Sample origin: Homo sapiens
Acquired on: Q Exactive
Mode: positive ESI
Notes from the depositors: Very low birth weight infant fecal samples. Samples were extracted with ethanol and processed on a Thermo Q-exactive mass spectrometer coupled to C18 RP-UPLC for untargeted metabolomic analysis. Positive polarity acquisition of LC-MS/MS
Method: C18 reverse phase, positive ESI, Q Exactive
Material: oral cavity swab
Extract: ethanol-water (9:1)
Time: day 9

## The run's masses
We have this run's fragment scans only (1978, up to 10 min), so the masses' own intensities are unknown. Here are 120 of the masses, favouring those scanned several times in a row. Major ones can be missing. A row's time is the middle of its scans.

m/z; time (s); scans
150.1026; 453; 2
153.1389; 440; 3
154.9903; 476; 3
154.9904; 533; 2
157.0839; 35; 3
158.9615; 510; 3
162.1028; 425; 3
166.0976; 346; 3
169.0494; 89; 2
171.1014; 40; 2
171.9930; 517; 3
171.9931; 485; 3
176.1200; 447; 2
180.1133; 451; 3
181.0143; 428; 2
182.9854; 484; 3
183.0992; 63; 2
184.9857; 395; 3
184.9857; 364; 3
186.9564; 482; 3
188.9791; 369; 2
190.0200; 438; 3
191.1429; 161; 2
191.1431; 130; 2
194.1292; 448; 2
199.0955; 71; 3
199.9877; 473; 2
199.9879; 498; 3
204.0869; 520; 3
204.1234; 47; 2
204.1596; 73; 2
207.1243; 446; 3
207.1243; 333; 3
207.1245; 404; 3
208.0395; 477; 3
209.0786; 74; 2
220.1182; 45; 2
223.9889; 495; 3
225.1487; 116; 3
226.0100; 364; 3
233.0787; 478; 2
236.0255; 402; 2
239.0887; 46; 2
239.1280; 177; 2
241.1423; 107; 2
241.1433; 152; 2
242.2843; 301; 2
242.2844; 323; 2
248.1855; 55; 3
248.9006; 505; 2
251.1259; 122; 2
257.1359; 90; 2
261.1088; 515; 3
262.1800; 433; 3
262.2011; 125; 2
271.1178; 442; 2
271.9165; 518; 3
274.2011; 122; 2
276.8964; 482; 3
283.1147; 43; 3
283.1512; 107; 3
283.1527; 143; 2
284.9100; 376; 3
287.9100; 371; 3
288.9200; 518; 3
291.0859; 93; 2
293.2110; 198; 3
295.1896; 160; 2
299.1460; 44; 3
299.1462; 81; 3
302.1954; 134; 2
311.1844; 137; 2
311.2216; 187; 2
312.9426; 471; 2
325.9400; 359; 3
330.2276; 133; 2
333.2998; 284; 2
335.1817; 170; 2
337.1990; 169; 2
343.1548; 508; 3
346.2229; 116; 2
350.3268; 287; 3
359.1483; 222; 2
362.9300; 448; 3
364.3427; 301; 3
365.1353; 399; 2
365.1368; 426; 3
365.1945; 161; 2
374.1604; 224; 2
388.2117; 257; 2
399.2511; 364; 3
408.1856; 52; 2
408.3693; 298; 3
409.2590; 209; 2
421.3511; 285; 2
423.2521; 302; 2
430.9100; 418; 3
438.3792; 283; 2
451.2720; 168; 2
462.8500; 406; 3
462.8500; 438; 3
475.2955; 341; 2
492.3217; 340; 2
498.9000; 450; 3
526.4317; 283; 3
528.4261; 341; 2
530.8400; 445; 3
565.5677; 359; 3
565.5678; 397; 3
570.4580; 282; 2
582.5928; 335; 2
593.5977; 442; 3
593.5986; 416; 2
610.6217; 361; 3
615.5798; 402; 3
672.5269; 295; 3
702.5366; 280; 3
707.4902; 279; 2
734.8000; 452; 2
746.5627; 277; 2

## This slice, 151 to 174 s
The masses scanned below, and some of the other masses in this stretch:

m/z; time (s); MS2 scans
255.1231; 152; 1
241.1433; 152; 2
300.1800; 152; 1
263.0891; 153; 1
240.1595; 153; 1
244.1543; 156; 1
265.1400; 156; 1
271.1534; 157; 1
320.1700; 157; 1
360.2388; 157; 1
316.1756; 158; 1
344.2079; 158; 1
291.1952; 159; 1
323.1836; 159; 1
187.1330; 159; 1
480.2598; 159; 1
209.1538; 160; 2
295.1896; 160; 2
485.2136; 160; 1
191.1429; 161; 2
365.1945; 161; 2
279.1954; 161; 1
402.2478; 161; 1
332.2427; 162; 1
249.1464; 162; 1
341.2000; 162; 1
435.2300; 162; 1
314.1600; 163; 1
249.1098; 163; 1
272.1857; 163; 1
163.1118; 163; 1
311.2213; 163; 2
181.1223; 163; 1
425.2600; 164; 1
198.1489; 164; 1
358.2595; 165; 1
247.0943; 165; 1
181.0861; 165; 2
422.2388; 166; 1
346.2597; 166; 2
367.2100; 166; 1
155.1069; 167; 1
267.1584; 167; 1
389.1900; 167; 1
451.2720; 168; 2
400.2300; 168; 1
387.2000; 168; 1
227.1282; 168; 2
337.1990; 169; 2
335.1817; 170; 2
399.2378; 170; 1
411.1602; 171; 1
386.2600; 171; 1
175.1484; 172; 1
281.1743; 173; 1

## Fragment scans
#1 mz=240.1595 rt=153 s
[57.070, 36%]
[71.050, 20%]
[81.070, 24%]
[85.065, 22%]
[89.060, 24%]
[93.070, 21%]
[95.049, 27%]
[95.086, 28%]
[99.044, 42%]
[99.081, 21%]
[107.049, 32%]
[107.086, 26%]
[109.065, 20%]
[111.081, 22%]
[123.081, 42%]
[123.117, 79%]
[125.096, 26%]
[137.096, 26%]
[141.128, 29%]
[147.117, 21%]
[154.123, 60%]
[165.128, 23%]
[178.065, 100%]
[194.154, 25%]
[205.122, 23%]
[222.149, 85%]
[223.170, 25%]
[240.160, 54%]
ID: The ion is C13H22NO3+.
Fragment ions: 240.160 = C13H22NO3+ (precursor); 222.149 = C13H20NO2+ (H2O lost); 205.122 = C13H17O2+ (H2O + NH3 lost); 194.154 = C12H20NO+ (CH2O2 lost); 165.128 = C11H17O+ (C2H5NO2 lost); 154.123 = C9H16NO+ (C4H6O2 lost); 147.117 = C11H15+ (C2H7NO3 lost); 141.128 = C9H17O+ (C4H5NO2 lost); 137.096 = C9H13O+ (C4H9NO2 lost); 125.096 = C8H13O+ (C5H9NO2 lost); 123.117 = C9H15+ (C4H7NO3 lost); 123.081 = C8H11O+ (C5H11NO2 lost); 111.081 = C7H11O+ (C6H11NO2 lost); 109.065 = C7H9O+ (C6H13NO2 lost); 107.086 = C8H11+ (C5H11NO3 lost); 107.049 = C7H7O+ (C6H15NO2 lost); 99.081 = C6H11O+ (C7H11NO2 lost); 99.044 = C5H7O2+ (C8H15NO lost); 95.086 = C7H11+ (C6H11NO3 lost); 95.049 = C6H7O+ (C7H15NO2 lost); 93.070 = C7H9+ (C6H13NO3 lost); 85.065 = C5H9O+ (C8H13NO2 lost); 81.070 = C6H9+ (C7H13NO3 lost); 71.050 = C4H7O+ (C9H15NO2 lost); 57.070 = C4H9+ (C9H13NO3 lost)

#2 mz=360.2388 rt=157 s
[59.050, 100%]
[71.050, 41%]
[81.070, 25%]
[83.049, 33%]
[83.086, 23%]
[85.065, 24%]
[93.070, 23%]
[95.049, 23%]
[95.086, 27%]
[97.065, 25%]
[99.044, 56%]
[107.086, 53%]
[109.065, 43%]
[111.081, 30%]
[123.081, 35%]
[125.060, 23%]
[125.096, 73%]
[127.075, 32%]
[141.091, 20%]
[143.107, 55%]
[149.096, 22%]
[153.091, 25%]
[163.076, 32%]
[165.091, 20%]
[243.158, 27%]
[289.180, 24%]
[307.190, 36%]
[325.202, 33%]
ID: C18H34NO6+; most likely C18H30O6 as [M+NH4]+. No structure assigned.
Fragment ions: 325.202 = C18H29O5+ (H2O + NH3 lost); 307.190 = C18H27O4+ (2 H2O + NH3 lost); 289.180 = C18H25O3+; 165.091 = C10H13O2+; 163.076 = C10H11O2+; 153.091 = C9H13O2+; 149.096 = C10H13O+; 143.107 = C8H15O2+; 141.091 = C8H13O2+; 127.075 = C7H11O2+; 125.096 = C8H13O+; 125.060 = C7H9O2+; 123.081 = C8H11O+; 111.081 = C7H11O+; 109.065 = C7H9O+; 107.086 = C8H11+; 99.044 = C5H7O2+; 97.065 = C6H9O+; 95.086 = C7H11+; 95.049 = C6H7O+; 93.070 = C7H9+; 85.065 = C5H9O+; 83.086 = C6H11+; 83.049 = C5H7O+; 81.070 = C6H9+; 71.050 = C4H7O+; 59.050 = C3H7O+

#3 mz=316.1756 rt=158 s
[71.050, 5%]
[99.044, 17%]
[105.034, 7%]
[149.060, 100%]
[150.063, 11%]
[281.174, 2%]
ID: The ion is C15H26NO6+.
Fragment ions: 149.060 = C9H9O2+; 105.034 = C7H5O+; 99.044 = C5H7O2+; 71.050 = C4H7O+

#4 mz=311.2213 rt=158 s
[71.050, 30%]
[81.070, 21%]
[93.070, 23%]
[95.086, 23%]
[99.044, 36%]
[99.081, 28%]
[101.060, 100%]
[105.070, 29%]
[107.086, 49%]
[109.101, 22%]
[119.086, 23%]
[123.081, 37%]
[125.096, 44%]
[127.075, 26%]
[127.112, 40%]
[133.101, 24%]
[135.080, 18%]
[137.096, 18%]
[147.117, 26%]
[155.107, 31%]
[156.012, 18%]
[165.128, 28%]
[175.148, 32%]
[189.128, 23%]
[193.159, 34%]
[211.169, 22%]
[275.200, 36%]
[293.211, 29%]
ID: The ion is C18H31O4+.
Fragment ions: 293.211 = C18H29O3+ (H2O lost); 275.200 = C18H27O2+ (2 H2O lost); 211.169 = C13H23O2+ (C5H8O2 lost); 193.159 = C13H21O+ (C5H10O3 lost); 175.148 = C13H19+ (C5H12O4 lost); 165.128 = C11H17O+ (C7H14O3 lost); 155.107 = C9H15O2+ (C9H16O2 lost); 147.117 = C11H15+ (C7H16O4 lost); 137.096 = C9H13O+ (C9H18O3 lost); 135.080 = C9H11O+ (C9H20O3 lost); 133.101 = C10H13+ (C8H18O4 lost); 127.112 = C8H15O+ (C10H16O3 lost); 127.075 = C7H11O2+ (C11H20O2 lost); 125.096 = C8H13O+ (C10H18O3 lost); 123.081 = C8H11O+ (C10H20O3 lost); 119.086 = C9H11+ (C9H20O4 lost); 109.101 = C8H13+; 107.086 = C8H11+; 105.070 = C8H9+; 101.060 = C5H9O2+; 99.081 = C6H11O+; 99.044 = C5H7O2+; 95.086 = C7H11+; 93.070 = C7H9+; 81.070 = C6H9+; 71.050 = C4H7O+

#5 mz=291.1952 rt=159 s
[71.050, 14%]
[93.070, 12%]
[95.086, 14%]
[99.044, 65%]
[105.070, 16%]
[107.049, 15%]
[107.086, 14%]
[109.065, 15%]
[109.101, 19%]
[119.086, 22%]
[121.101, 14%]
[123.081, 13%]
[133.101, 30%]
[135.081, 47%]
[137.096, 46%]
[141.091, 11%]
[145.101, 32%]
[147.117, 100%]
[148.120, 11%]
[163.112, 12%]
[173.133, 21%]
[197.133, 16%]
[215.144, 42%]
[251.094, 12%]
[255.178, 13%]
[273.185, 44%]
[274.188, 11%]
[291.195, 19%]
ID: The ion is C18H27O3+.
Fragment ions: 291.195 = C18H27O3+ (precursor); 273.185 = C18H25O2+ (H2O lost); 215.144 = C15H19O+ (C3H8O2 lost); 197.133 = C15H17+; 173.133 = C13H17+ (C5H10O3 lost); 163.112 = C11H15O+ (C7H12O2 lost); 147.117 = C11H15+ (C7H12O3 lost); 145.101 = C11H13+ (C7H14O3 lost); 141.091 = C8H13O2+ (C10H14O lost); 137.096 = C9H13O+ (C9H14O2 lost); 135.081 = C9H11O+ (C9H16O2 lost); 133.101 = C10H13+ (C8H14O3 lost); 123.081 = C8H11O+ (C10H16O2 lost); 121.101 = C9H13+ (C9H14O3 lost); 119.086 = C9H11+ (C9H16O3 lost); 109.101 = C8H13+ (C10H14O3 lost); 109.065 = C7H9O+ (C11H18O2 lost); 107.086 = C8H11+ (C10H16O3 lost); 107.049 = C7H7O+ (C11H20O2 lost); 105.070 = C8H9+ (C10H18O3 lost); 99.044 = C5H7O2+ (C13H20O lost); 95.086 = C7H11+ (C11H16O3 lost); 93.070 = C7H9+ (C11H18O3 lost); 71.050 = C4H7O+

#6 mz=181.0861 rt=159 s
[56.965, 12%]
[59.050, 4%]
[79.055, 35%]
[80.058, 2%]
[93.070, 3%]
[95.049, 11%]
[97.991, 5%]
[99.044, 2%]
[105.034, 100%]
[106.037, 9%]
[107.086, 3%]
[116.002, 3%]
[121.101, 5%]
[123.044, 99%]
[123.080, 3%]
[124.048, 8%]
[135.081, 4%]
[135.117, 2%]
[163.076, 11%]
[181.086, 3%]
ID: The ion is C10H13O3+. Likely class: Benzene and substituted derivatives.
Fragment ions: 181.086 = C10H13O3+ (precursor); 163.076 = C10H11O2+ (H2O lost); 123.044 = C7H7O2+ (C3H6O lost); 105.034 = C7H5O+ (C3H8O2 lost); 95.049 = C6H7O+ (C4H6O2 lost); 79.055 = C6H7+ (C4H6O3 lost)

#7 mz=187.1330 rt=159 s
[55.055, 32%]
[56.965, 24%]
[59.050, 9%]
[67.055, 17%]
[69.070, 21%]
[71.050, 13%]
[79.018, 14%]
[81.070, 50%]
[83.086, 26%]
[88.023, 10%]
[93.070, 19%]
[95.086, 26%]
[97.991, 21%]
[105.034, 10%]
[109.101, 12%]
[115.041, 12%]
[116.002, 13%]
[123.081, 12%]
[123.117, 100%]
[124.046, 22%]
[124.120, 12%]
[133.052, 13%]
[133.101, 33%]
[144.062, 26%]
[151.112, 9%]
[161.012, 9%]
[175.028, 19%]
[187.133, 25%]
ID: C10H19O3+; most likely C10H18O3 as [M+H]+. No structure assigned.
Fragment ions: 187.133 = C10H19O3+ (precursor); 151.112 = C10H15O+ (2 H2O lost); 133.101 = C10H13+ (3 H2O lost); 123.117 = C9H15+ (CH2O2 + H2O lost); 123.081 = C8H11O+; 109.101 = C8H13+ (C2H6O3 lost); 95.086 = C7H11+ (C3H8O3 lost); 93.070 = C7H9+; 83.086 = C6H11+ (C4H8O3 lost); 81.070 = C6H9+ (C4H10O3 lost); 79.018 = C5H3O+; 71.050 = C4H7O+ (C6H12O2 lost); 69.070 = C5H9+ (C5H10O3 lost); 67.055 = C5H7+ (C5H12O3 lost); 59.050 = C3H7O+ (C7H12O2 lost); 55.055 = C4H7+ (C6H12O3 lost)

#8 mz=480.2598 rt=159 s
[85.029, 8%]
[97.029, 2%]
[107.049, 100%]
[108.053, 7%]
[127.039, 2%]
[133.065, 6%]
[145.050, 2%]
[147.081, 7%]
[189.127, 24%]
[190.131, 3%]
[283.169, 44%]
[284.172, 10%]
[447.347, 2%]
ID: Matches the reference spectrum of 2-[1,7-bis(4-hydroxyphenyl)heptan-3-yloxy]-6-(hydroxymethyl)oxane-3,4,5-triol. Formula C25H34O8, ion [M+NH4]+, structure OCC1OC(OC(CCCCc2ccc(O)cc2)CCc2ccc(O)cc2)C(O)C(O)C1O. Isomers are not excluded.
Fragment ions: 283.169 = C19H23O2+ (C6H15NO6 lost); 189.127 = C13H17O+; 147.081 = C10H11O+; 145.050 = C6H9O4+; 133.065 = C9H9O+; 127.039 = C6H7O3+; 107.049 = C7H7O+; 97.029 = C5H5O2+; 85.029 = C4H5O2+

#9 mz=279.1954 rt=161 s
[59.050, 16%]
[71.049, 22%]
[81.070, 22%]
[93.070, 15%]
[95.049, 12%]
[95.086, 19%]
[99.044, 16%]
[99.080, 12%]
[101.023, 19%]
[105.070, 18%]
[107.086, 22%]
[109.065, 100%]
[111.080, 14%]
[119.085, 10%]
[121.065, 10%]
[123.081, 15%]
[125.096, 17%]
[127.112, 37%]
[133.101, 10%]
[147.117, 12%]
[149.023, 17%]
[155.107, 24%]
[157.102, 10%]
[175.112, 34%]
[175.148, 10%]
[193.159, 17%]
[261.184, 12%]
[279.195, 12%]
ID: The ion is C17H27O3+.
Fragment ions: 279.195 = C17H27O3+ (precursor); 261.184 = C17H25O2+ (H2O lost); 193.159 = C13H21O+ (C4H6O2 lost); 175.148 = C13H19+ (C4H8O3 lost); 175.112 = C12H15O+ (C5H12O2 lost); 155.107 = C9H15O2+ (C8H12O lost); 147.117 = C11H15+ (C6H12O3 lost); 133.101 = C10H13+ (C7H14O3 lost); 127.112 = C8H15O+ (C9H12O2 lost); 125.096 = C8H13O+ (C9H14O2 lost); 123.081 = C8H11O+ (C9H16O2 lost); 121.065 = C8H9O+ (C9H18O2 lost); 119.085 = C9H11+ (C8H16O3 lost); 111.080 = C7H11O+ (C10H16O2 lost); 109.065 = C7H9O+ (C10H18O2 lost); 107.086 = C8H11+ (C9H16O3 lost); 105.070 = C8H9+ (C9H18O3 lost); 101.023 = C4H5O3+ (C13H22 lost); 99.080 = C6H11O+ (C11H16O2 lost); 99.044 = C5H7O2+ (C12H20O lost); 95.086 = C7H11+ (C10H16O3 lost); 95.049 = C6H7O+ (C11H20O2 lost); 93.070 = C7H9+ (C10H18O3 lost); 81.070 = C6H9+ (C11H18O3 lost); 71.049 = C4H7O+; 59.050 = C3H7O+

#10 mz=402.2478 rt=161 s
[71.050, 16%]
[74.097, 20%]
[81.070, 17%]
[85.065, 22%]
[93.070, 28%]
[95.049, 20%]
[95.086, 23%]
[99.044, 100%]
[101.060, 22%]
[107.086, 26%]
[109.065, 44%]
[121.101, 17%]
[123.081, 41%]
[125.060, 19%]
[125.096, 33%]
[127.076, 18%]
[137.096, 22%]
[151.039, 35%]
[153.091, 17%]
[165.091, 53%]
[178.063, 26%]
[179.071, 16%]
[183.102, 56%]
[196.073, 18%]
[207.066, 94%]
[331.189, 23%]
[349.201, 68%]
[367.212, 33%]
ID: C20H36NO7+; most likely C20H32O7 as [M+NH4]+. No structure assigned.
Fragment ions: 367.212 = C20H31O6+ (H2O + NH3 lost); 349.201 = C20H29O5+ (2 H2O + NH3 lost); 331.189 = C20H27O4+; 207.066 = C11H11O4+; 196.073 = C10H12O4+•; 183.102 = C10H15O3+; 179.071 = C10H11O3+; 178.063 = C10H10O3+•; 165.091 = C10H13O2+; 153.091 = C9H13O2+; 151.039 = C8H7O3+; 137.096 = C9H13O+; 127.076 = C7H11O2+; 125.096 = C8H13O+; 125.060 = C7H9O2+; 123.081 = C8H11O+; 121.101 = C9H13+; 109.065 = C7H9O+; 107.086 = C8H11+; 101.060 = C5H9O2+; 99.044 = C5H7O2+; 95.086 = C7H11+; 95.049 = C6H7O+; 93.070 = C7H9+; 85.065 = C5H9O+; 81.070 = C6H9+; 71.050 = C4H7O+

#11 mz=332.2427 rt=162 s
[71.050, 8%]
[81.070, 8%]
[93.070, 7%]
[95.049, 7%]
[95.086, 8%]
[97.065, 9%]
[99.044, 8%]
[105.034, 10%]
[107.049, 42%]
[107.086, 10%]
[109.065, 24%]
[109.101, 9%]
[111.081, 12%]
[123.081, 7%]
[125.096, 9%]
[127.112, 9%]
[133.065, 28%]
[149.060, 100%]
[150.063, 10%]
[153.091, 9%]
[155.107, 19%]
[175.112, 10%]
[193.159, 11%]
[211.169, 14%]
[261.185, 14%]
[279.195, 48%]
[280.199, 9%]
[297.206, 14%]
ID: C17H34NO5+; most likely C17H30O5 as [M+NH4]+. No structure assigned.
Fragment ions: 297.206 = C17H29O4+ (H2O + NH3 lost); 279.195 = C17H27O3+ (2 H2O + NH3 lost); 261.185 = C17H25O2+; 211.169 = C13H23O2+ (C4H11NO3 lost); 175.112 = C12H15O+; 155.107 = C9H15O2+ (C8H19NO3 lost); 153.091 = C9H13O2+; 149.060 = C9H9O2+; 133.065 = C9H9O+; 127.112 = C8H15O+; 125.096 = C8H13O+; 123.081 = C8H11O+; 111.081 = C7H11O+; 109.101 = C8H13+; 109.065 = C7H9O+; 107.086 = C8H11+; 107.049 = C7H7O+; 105.034 = C7H5O+; 99.044 = C5H7O2+; 97.065 = C6H9O+; 95.086 = C7H11+; 95.049 = C6H7O+; 93.070 = C7H9+; 81.070 = C6H9+; 71.050 = C4H7O+

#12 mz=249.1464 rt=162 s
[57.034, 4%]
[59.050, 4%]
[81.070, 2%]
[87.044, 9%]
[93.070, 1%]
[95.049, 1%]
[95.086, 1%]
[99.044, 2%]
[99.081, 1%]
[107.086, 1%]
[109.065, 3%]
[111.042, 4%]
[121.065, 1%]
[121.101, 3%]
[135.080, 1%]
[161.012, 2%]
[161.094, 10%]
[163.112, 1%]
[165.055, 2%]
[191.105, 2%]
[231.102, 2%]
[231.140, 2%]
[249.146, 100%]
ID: C13H22NaO3+; most likely C13H22O3 as [M+Na]+. No structure assigned. A better scan would help confirm this.
Fragment ions: 249.146 = C13H22NaO3+ (precursor); 191.105 = C10H16NaO2+ (C3H6O lost); 163.112 = C11H15O+; 161.094 = C9H14NaO+ (C4H8O2 lost); 135.080 = C9H11O+; 121.101 = C9H13+ (C4H9NaO3 lost); 121.065 = C8H9O+; 111.042 = C4H8NaO2+ (C9H14O lost); 109.065 = C7H9O+ (C6H13NaO2 lost); 107.086 = C8H11+ (C5H11NaO3 lost); 99.081 = C6H11O+ (C7H11NaO2 lost); 99.044 = C5H7O2+ (C8H15NaO lost); 95.086 = C7H11+ (C6H11NaO3 lost); 95.049 = C6H7O+ (C7H15NaO2 lost); 93.070 = C7H9+ (C6H13NaO3 lost); 87.044 = C4H7O2+ (C9H15NaO lost); 81.070 = C6H9+ (C7H13NaO3 lost); 59.050 = C3H7O+ (C10H15NaO2 lost); 57.034 = C3H5O+ (C10H17NaO2 lost)

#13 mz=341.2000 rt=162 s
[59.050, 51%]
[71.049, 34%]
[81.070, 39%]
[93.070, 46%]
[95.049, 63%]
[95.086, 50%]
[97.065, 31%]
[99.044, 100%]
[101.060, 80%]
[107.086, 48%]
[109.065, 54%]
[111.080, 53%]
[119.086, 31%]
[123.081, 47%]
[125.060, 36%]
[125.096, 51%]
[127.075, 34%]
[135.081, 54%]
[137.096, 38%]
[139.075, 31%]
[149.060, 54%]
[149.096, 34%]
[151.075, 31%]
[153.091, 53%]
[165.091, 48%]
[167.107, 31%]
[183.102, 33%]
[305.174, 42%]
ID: Fragments with one fitting formula: 149.096 C10H13O+, 137.096 C9H13O+, 135.081 C9H11O+, 125.096 C8H13O+, 125.060 C7H9O2+, 123.081 C8H11O+, 119.086 C9H11+, 109.065 C7H9O+, 107.086 C8H11+, 101.060 C5H9O2+, 99.044 C5H7O2+, 95.086 C7H11+, 95.049 C6H7O+, 93.070 C7H9+, 81.070 C6H9+, 71.049 C4H7O+, 59.050 C3H7O+. Formula: undetermined. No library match.

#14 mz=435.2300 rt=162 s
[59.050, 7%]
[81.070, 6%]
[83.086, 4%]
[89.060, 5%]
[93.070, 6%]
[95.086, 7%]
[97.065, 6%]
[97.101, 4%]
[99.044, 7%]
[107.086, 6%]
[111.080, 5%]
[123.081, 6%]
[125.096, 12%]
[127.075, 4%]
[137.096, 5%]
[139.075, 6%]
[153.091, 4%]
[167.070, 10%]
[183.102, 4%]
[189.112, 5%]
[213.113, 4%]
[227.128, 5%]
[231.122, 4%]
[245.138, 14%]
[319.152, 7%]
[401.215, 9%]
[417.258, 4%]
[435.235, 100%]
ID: Fragments with one fitting formula: 123.081 C8H11O+, 107.086 C8H11+, 99.044 C5H7O2+, 97.101 C7H13+, 97.065 C6H9O+, 95.086 C7H11+, 93.070 C7H9+, 89.060 C4H9O2+, 83.086 C6H11+, 81.070 C6H9+, 59.050 C3H7O+. Commonly read as 89.060 (polyethylene glycol unit), though other structures fit. Tentative formulas, best first: C24H36O5P+ 0.16. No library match.

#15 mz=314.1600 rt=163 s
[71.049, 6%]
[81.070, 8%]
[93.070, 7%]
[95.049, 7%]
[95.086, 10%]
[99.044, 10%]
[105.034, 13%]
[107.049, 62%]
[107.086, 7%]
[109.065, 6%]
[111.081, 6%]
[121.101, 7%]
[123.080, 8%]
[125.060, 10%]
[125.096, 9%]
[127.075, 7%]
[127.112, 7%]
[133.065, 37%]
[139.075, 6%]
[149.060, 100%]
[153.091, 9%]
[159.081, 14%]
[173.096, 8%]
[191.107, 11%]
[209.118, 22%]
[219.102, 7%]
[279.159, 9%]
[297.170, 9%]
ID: C15H24NO6+; most likely C15H20O6 as [M+NH4]+. No structure assigned.
Fragment ions: 219.102 = C13H15O3+; 209.118 = C12H17O3+ (C3H7NO3 lost); 191.107 = C12H15O2+ (C3H9NO4 lost); 173.096 = C12H13O+; 159.081 = C11H11O+; 153.091 = C9H13O2+ (C6H11NO4 lost); 149.060 = C9H9O2+ (C6H15NO4 lost); 139.075 = C8H11O2+ (C7H13NO4 lost); 133.065 = C9H9O+ (C6H15NO5 lost); 127.112 = C8H15O+ (C7H9NO5 lost); 127.075 = C7H11O2+ (C8H13NO4 lost); 125.096 = C8H13O+ (C7H11NO5 lost); 125.060 = C7H9O2+ (C8H15NO4 lost); 123.080 = C8H11O+ (C7H13NO5 lost); 121.101 = C9H13+ (C6H11NO6 lost); 111.081 = C7H11O+; 109.065 = C7H9O+; 107.086 = C8H11+; 107.049 = C7H7O+; 105.034 = C7H5O+; 99.044 = C5H7O2+; 95.086 = C7H11+; 95.049 = C6H7O+; 93.070 = C7H9+; 81.070 = C6H9+; 71.049 = C4H7O+

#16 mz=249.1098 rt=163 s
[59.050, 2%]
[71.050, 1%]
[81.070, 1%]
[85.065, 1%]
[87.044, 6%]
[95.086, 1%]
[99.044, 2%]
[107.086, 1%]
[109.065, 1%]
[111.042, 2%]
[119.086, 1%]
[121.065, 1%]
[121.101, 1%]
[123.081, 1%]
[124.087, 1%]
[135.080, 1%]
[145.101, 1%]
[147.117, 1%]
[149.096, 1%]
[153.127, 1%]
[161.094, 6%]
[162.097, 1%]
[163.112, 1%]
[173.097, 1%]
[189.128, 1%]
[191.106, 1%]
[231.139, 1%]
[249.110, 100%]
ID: C12H18NaO4+; most likely C12H18O4 as [M+Na]+. No structure assigned.
Fragment ions: 249.110 = C12H18NaO4+ (precursor); 191.106 = C12H15O2+; 173.097 = C12H13O+; 163.112 = C11H15O+ (CH3NaO3 lost); 161.094 = C9H14NaO+ (C3H4O3 lost); 153.127 = C10H17O+ (C2HNaO3 lost); 149.096 = C10H13O+ (C2H5NaO3 lost); 147.117 = C11H15+ (CH3NaO4 lost); 145.101 = C11H13+; 135.080 = C9H11O+ (C3H7NaO3 lost); 123.081 = C8H11O+ (C4H7NaO3 lost); 121.101 = C9H13+ (C3H5NaO4 lost); 121.065 = C8H9O+ (C4H9NaO3 lost); 119.086 = C9H11+ (C3H7NaO4 lost); 111.042 = C4H8NaO2+ (C8H10O2 lost); 109.065 = C7H9O+ (C5H9NaO3 lost); 107.086 = C8H11+ (C4H7NaO4 lost); 99.044 = C5H7O2+ (C7H11NaO2 lost); 95.086 = C7H11+ (C5H7NaO4 lost); 87.044 = C4H7O2+ (C8H11NaO2 lost); 85.065 = C5H9O+ (C7H9NaO3 lost); 81.070 = C6H9+ (C6H9NaO4 lost); 71.050 = C4H7O+ (C8H11NaO3 lost); 59.050 = C3H7O+ (C9H11NaO3 lost)

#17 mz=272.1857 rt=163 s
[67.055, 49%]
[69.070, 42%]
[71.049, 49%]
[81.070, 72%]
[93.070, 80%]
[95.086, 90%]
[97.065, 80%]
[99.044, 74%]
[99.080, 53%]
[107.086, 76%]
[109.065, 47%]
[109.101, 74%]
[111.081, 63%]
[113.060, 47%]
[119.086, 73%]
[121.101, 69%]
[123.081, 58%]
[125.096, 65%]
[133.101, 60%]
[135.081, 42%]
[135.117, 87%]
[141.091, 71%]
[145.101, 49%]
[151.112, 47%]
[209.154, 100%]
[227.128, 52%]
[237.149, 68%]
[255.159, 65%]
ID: The ion is C14H26NO4+.
Fragment ions: 255.159 = C14H23O4+ (NH3 lost); 237.149 = C14H21O3+ (H2O + NH3 lost); 227.128 = C12H19O4+ (C2H7N lost); 209.154 = C13H21O2+ (CH5NO2 lost); 151.112 = C10H15O+ (C4H11NO3 lost); 145.101 = C11H13+; 141.091 = C8H13O2+ (C6H13NO2 lost); 135.117 = C10H15+ (C4H11NO4 lost); 135.081 = C9H11O+; 133.101 = C10H13+; 125.096 = C8H13O+ (C6H13NO3 lost); 123.081 = C8H11O+ (C6H15NO3 lost); 121.101 = C9H13+ (C5H13NO4 lost); 119.086 = C9H11+; 113.060 = C6H9O2+ (C8H17NO2 lost); 111.081 = C7H11O+ (C7H15NO3 lost); 109.101 = C8H13+ (C6H13NO4 lost); 109.065 = C7H9O+ (C7H17NO3 lost); 107.086 = C8H11+ (C6H15NO4 lost); 99.080 = C6H11O+ (C8H15NO3 lost); 99.044 = C5H7O2+ (C9H19NO2 lost); 97.065 = C6H9O+ (C8H17NO3 lost); 95.086 = C7H11+ (C7H15NO4 lost); 93.070 = C7H9+ (C7H17NO4 lost); 81.070 = C6H9+ (C8H17NO4 lost); 71.049 = C4H7O+; 69.070 = C5H9+; 67.055 = C5H7+

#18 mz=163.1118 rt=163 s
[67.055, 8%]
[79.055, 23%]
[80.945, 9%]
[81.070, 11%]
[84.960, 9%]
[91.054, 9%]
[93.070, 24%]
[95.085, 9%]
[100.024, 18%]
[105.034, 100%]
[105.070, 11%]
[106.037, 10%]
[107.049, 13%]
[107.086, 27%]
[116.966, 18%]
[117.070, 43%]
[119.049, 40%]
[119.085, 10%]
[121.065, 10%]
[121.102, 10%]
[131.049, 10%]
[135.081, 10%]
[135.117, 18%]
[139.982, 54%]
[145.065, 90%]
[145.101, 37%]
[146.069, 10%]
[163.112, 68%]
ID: The ion is C11H15O+.
Fragment ions: 163.112 = C11H15O+ (precursor); 145.101 = C11H13+ (H2O lost); 135.117 = C10H15+ (CO lost); 135.081 = C9H11O+ (C2H4 lost); 121.102 = C9H13+ (C2H2O lost); 121.065 = C8H9O+ (C3H6 lost); 119.085 = C9H11+ (C2H4O lost); 119.049 = C8H7O+ (C3H8 lost); 117.070 = C9H9+ (C2H6O lost); 107.086 = C8H11+ (C3H4O lost); 107.049 = C7H7O+ (C4H8 lost); 105.070 = C8H9+ (C3H6O lost); 105.034 = C7H5O+ (C4H10 lost); 95.085 = C7H11+ (C4H4O lost); 93.070 = C7H9+ (C4H6O lost); 91.054 = C7H7+ (C4H8O lost); 81.070 = C6H9+ (C5H6O lost); 79.055 = C6H7+ (C5H8O lost); 67.055 = C5H7+ (C6H8O lost)

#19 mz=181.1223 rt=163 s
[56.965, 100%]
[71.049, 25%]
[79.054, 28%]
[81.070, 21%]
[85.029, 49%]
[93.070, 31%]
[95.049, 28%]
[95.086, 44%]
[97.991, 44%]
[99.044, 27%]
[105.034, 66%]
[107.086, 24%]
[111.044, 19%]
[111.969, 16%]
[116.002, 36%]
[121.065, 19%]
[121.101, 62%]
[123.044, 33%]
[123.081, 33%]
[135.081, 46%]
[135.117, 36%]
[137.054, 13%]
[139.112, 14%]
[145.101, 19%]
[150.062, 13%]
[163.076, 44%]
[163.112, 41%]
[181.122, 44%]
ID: The ion is C11H17O2+.
Fragment ions: 181.122 = C11H17O2+ (precursor); 163.112 = C11H15O+ (H2O lost); 145.101 = C11H13+ (2 H2O lost); 139.112 = C9H15O+ (C2H2O lost); 135.117 = C10H15+ (CH2O2 lost); 135.081 = C9H11O+ (C2H6O lost); 123.081 = C8H11O+ (C3H6O lost); 123.044 = C7H7O2+ (C4H10 lost); 121.101 = C9H13+ (C2H4O2 lost); 121.065 = C8H9O+ (C3H8O lost); 111.044 = C6H7O2+ (C5H10 lost); 107.086 = C8H11+ (C3H6O2 lost); 99.044 = C5H7O2+ (C6H10 lost); 95.086 = C7H11+ (C4H6O2 lost); 95.049 = C6H7O+ (C5H10O lost); 93.070 = C7H9+ (C4H8O2 lost); 85.029 = C4H5O2+ (C7H12 lost); 81.070 = C6H9+ (C5H8O2 lost); 79.054 = C6H7+ (C5H10O2 lost); 71.049 = C4H7O+ (C7H10O lost)

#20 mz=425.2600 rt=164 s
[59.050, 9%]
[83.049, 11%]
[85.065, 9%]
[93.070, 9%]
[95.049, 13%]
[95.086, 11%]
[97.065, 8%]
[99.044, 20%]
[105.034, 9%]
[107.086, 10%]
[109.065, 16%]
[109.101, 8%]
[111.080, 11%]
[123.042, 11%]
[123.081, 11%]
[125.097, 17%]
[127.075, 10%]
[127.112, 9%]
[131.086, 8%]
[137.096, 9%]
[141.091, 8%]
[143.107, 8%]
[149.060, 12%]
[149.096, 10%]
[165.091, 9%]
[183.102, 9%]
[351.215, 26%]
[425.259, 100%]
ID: Fragments with one fitting formula: 131.086 C10H11+, 127.112 C8H15O+, 125.097 C8H13O+, 123.081 C8H11O+, 109.101 C8H13+, 109.065 C7H9O+, 107.086 C8H11+, 99.044 C5H7O2+, 95.086 C7H11+, 95.049 C6H7O+, 93.070 C7H9+, 85.065 C5H9O+, 83.049 C5H7O+, 59.050 C3H7O+. Formula: undetermined. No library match.

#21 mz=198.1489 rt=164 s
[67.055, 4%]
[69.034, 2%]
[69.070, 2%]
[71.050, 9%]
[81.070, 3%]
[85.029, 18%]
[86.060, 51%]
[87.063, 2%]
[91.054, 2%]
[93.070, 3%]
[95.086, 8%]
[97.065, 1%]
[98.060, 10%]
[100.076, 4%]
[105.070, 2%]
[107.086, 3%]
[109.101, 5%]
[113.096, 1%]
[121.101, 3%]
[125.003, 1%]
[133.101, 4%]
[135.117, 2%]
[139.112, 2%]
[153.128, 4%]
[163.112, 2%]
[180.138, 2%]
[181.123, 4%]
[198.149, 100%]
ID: Ion formula probably C11H20NO2+.
Fragment ions: 198.149 = C11H20NO2+ (precursor); 181.123 = C11H17O2+ (NH3 lost); 153.128 = C10H17O+ (CH3NO lost); 135.117 = C10H15+ (CH5NO2 lost); 133.101 = C10H13+; 121.101 = C9H13+ (C2H7NO2 lost); 109.101 = C8H13+ (C3H7NO2 lost); 107.086 = C8H11+ (C3H9NO2 lost); 105.070 = C8H9+; 100.076 = C5H10NO+ (C6H10O lost); 98.060 = C5H8NO+ (C6H12O lost); 95.086 = C7H11+ (C4H9NO2 lost); 93.070 = C7H9+ (C4H11NO2 lost); 86.060 = C4H8NO+ (C7H12O lost); 85.029 = C4H5O2+ (C7H15N lost); 81.070 = C6H9+ (C5H11NO2 lost); 71.050 = C4H7O+ (C7H13NO lost); 69.070 = C5H9+ (C6H11NO2 lost); 67.055 = C5H7+ (C6H13NO2 lost)

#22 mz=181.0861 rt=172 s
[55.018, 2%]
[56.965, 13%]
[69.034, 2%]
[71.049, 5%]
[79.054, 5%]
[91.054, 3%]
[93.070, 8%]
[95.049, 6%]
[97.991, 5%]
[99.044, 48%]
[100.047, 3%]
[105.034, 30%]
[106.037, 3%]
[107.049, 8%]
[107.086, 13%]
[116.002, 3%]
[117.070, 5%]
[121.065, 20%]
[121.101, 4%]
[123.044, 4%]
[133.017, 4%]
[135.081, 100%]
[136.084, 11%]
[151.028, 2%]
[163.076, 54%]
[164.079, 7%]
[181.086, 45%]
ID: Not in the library, but it fragments like Phloroglucinol (Oc1cc(O)cc(O)c1) offset by +54.0470 = +C4H6. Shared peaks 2, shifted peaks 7. So [M+H]+ of C10H12O3. The link is tentative.
Fragment ions: 181.086 = C10H13O3+ (precursor); 163.076 = C10H11O2+ (H2O lost); 135.081 = C9H11O+ (CH2O2 lost); 123.044 = C7H7O2+ (C3H6O lost); 121.065 = C8H9O+ (C2H4O2 lost); 107.086 = C8H11+ (C2H2O3 lost); 99.044 = C5H7O2+ (C5H6O lost); 71.049 = C4H7O+ (C6H6O2 lost)

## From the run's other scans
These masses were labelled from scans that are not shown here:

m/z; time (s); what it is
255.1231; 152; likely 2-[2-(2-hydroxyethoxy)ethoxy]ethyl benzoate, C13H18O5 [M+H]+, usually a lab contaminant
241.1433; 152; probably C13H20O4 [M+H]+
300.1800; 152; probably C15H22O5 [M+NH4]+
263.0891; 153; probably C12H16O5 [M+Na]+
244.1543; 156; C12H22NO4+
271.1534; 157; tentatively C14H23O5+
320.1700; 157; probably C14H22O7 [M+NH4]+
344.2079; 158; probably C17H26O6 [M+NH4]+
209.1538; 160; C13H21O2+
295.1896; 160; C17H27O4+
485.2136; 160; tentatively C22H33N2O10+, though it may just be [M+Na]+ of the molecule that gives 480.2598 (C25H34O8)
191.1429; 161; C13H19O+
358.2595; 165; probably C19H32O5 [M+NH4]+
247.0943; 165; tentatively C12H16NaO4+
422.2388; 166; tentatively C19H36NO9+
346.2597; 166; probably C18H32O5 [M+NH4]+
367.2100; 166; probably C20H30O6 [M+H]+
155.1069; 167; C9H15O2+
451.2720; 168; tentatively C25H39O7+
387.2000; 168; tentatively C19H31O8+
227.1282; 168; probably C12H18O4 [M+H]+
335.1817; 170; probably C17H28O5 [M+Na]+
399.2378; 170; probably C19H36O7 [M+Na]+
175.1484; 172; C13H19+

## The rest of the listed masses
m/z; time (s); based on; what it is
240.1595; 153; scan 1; C13H22NO3+
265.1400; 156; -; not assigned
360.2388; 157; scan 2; probably C18H30O6 [M+NH4]+
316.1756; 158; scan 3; C15H26NO6+
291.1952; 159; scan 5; C18H27O3+
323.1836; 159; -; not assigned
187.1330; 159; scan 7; probably C10H18O3 [M+H]+
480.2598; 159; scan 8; putatively 2-[1,7-bis(4-hydroxyphenyl)heptan-3-yloxy]-6-(hydroxymethyl)oxane-3,4,5-triol or an isomer, C25H34O8 [M+NH4]+
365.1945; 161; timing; probably [M+Na]+ of the molecule that gives 360.2388 (C18H30O6)
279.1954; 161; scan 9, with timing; probably [M+H-2H2O]+ of the molecule that gives 332.2427 (C17H30O5)
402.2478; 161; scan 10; probably C20H32O7 [M+NH4]+
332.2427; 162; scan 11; probably C17H30O5 [M+NH4]+
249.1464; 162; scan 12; probably C13H22O3 [M+Na]+
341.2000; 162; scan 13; not assigned
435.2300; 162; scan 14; not assigned
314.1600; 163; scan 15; probably C15H20O6 [M+NH4]+
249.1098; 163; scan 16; probably C12H18O4 [M+Na]+
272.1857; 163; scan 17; C14H26NO4+
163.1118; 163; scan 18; C11H15O+
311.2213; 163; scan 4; C18H31O4+
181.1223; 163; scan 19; C11H17O2+
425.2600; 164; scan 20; not assigned
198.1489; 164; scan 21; tentatively C11H20NO2+
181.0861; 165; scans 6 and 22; probably C10H12O3 [M+H]+
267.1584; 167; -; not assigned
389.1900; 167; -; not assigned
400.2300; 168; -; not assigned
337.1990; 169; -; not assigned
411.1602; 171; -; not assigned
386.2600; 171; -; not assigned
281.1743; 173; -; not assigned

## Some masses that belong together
- At 157 s, 2 masses probably come from one molecule, C18H30O6: 360.2388 [M+NH4]+ and 365.1945 [M+Na]+.
- At 162 s, 2 masses probably come from one molecule, C17H30O5: 332.2427 [M+NH4]+ and 279.1954 [M+H-2H2O]+.